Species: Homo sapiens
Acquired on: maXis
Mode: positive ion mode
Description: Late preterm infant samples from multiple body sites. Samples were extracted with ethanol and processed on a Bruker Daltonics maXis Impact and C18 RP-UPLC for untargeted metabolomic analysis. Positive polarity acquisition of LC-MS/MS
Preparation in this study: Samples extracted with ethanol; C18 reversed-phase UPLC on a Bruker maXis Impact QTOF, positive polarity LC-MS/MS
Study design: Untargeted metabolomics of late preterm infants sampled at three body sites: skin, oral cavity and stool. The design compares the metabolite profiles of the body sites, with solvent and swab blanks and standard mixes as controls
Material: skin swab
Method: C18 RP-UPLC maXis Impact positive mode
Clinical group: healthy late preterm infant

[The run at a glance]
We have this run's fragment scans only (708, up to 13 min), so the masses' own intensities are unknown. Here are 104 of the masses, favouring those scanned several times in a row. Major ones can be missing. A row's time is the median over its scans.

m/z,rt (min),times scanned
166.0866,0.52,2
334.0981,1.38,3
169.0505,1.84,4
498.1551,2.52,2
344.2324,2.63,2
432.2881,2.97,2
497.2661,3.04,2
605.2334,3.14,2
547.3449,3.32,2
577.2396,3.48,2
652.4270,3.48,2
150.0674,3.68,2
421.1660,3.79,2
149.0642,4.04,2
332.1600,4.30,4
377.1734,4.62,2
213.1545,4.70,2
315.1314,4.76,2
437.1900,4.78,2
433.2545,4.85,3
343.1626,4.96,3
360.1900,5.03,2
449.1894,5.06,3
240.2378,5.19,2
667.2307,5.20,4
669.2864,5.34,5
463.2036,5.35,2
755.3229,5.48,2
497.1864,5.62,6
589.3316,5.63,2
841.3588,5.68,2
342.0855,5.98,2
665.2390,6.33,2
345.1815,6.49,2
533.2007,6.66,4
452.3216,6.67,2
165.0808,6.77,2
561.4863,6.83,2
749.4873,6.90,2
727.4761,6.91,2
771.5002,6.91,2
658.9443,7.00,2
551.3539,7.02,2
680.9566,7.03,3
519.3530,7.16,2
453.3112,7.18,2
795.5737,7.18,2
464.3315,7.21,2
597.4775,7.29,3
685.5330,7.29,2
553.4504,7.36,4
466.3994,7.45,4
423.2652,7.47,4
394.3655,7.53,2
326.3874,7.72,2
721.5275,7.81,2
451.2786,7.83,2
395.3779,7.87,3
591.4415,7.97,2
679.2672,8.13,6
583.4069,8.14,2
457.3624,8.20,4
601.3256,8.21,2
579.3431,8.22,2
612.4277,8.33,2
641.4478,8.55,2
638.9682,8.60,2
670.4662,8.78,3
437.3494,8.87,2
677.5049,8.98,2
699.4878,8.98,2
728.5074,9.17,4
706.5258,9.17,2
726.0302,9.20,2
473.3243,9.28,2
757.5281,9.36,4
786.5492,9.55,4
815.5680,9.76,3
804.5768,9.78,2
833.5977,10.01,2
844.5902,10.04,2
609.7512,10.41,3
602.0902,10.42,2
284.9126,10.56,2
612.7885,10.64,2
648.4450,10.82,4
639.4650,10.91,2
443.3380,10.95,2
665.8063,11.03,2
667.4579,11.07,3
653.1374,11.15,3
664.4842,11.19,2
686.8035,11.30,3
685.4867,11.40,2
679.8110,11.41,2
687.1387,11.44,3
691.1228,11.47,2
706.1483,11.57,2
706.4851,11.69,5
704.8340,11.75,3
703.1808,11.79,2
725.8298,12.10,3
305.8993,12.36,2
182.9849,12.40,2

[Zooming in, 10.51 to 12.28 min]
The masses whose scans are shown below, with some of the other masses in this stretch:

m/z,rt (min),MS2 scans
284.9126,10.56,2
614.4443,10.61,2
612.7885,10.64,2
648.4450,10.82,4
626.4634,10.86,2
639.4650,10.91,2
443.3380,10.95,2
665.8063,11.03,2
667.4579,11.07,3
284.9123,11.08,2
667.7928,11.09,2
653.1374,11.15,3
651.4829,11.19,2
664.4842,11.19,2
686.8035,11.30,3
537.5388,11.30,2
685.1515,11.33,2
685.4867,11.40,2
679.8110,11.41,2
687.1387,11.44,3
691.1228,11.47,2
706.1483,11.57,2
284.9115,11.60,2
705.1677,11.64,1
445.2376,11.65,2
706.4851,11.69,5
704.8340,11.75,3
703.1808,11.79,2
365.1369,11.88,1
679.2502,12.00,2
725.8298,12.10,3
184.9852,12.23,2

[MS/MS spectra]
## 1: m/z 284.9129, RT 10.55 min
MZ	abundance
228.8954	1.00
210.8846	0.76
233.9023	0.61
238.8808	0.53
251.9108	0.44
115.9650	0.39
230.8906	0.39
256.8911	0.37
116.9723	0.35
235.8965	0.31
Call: Reads as inorganic or metal-containing ion. (p = 0.80)

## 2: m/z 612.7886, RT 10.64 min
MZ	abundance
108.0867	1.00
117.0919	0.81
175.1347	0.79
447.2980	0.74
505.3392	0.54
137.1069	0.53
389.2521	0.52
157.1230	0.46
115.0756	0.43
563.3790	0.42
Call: No formula scored well. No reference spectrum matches.

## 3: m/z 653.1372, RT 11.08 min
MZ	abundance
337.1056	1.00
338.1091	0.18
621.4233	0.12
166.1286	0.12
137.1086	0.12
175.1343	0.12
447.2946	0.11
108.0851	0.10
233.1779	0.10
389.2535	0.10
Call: Fragments with one fitting formula: 137.1086 C8H13N2+. No formula scored well. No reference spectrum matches.

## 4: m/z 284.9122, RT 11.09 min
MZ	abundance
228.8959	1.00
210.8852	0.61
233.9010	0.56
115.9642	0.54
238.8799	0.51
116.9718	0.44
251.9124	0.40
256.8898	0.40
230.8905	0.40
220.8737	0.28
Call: Reads as inorganic or metal-containing ion. (p = 0.80)

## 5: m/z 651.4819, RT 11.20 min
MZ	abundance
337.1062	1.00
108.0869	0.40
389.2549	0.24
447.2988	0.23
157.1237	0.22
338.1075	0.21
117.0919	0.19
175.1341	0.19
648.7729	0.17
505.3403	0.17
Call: No formula scored well. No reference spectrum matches.

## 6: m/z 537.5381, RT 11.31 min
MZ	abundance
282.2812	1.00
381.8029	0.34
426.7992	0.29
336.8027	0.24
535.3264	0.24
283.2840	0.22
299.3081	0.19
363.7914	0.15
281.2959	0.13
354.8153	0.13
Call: Tentatively N-[2-(hexadecanoylamino)ethyl]hexadecanamide, CCCCCCCCCCCCCCCC(=O)NCCNC(=O)CCCCCCCCCCCCCCC or a related isomer (C34H68N2O2, [M+H]+). Some main peaks are unassigned, so the spectrum may be mixed.

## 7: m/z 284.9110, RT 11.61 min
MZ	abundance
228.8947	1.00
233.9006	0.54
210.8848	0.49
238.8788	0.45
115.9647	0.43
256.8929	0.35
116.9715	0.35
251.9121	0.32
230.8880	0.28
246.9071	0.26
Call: Reads as inorganic or metal-containing ion. (p = 0.80)

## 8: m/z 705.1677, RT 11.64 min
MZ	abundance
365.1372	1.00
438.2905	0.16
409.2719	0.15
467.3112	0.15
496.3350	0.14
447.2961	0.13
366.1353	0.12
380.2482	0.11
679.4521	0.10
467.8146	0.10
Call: No formula scored well. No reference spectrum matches.

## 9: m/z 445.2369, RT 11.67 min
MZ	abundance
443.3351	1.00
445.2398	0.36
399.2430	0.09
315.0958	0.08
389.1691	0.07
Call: Ion formula probably C20H39NaO7P+. Another ion of the same compound would help confirm this. Some main peaks are unassigned, so the spectrum may be mixed.

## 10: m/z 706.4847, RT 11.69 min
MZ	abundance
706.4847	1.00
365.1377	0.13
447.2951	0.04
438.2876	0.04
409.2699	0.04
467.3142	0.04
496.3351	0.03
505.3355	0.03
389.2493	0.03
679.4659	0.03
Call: Formula candidates: C40H69NO7P+, score 0.25; C47H64NO4+, score 0.08. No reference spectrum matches.

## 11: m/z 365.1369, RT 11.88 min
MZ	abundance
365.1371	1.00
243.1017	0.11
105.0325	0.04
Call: Ion formula probably C20H22NaO5+. (p = 0.63).
Possible structures for C20H22O5 [M+Na]+ (probability): Di(propylene glycol) dibenzoate, CC(COCC(C)OC(=O)c1ccccc1)OC(=O)c1ccccc1 29%; 2-(2-benzoyloxypropoxy)propyl benzoate, CC(COC(=O)c1ccccc1)OCC(C)OC(=O)c1ccccc1 9%; 3-(3-benzoyloxypropoxy)propyl benzoate, O=C(OCCCOCCCOC(=O)c1ccccc1)c1ccccc1 6%; [2-(benzoyloxymethyl)-2-(hydroxymethyl)butyl] benzoate, CCC(CO)(COC(=O)c1ccccc1)COC(=O)c1ccccc1 5%; not listed 51%

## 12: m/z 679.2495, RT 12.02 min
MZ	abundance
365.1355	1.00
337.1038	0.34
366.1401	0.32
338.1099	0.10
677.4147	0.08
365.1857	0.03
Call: Formula candidates: C29H43O18+, score 0.08. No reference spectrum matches.

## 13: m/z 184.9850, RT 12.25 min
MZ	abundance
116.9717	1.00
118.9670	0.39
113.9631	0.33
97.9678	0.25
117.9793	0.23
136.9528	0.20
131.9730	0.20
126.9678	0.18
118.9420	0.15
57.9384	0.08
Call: Reads as inorganic or metal-containing ion. (p = 0.80)

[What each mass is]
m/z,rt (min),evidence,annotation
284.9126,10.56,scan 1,probably an inorganic or metal-containing ion
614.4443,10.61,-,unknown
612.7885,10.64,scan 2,unknown
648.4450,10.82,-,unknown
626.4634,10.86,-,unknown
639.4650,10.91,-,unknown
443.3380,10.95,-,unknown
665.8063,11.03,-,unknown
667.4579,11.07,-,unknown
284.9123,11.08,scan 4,probably an inorganic or metal-containing ion
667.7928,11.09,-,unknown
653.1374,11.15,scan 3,unknown
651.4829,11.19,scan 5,unknown
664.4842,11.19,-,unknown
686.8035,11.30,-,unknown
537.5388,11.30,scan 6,"tentatively N-[2-(hexadecanoylamino)ethyl]hexadecanamide or an isomer, C34H68N2O2 [M+H]+ (the spectrum may be mixed), usually a lab contaminant"
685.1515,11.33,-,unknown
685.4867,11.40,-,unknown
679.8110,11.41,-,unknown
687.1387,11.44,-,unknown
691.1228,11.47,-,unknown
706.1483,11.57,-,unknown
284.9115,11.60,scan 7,probably an inorganic or metal-containing ion
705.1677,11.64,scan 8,unknown
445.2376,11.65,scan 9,tentatively C20H39NaO7P+ (the spectrum may be mixed)
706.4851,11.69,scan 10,unknown
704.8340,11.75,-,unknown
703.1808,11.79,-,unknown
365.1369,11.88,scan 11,tentatively C20H22NaO5+
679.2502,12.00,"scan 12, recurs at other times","unknown (perhaps background, or a peak's tail)"
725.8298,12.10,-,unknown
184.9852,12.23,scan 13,probably an inorganic or metal-containing ion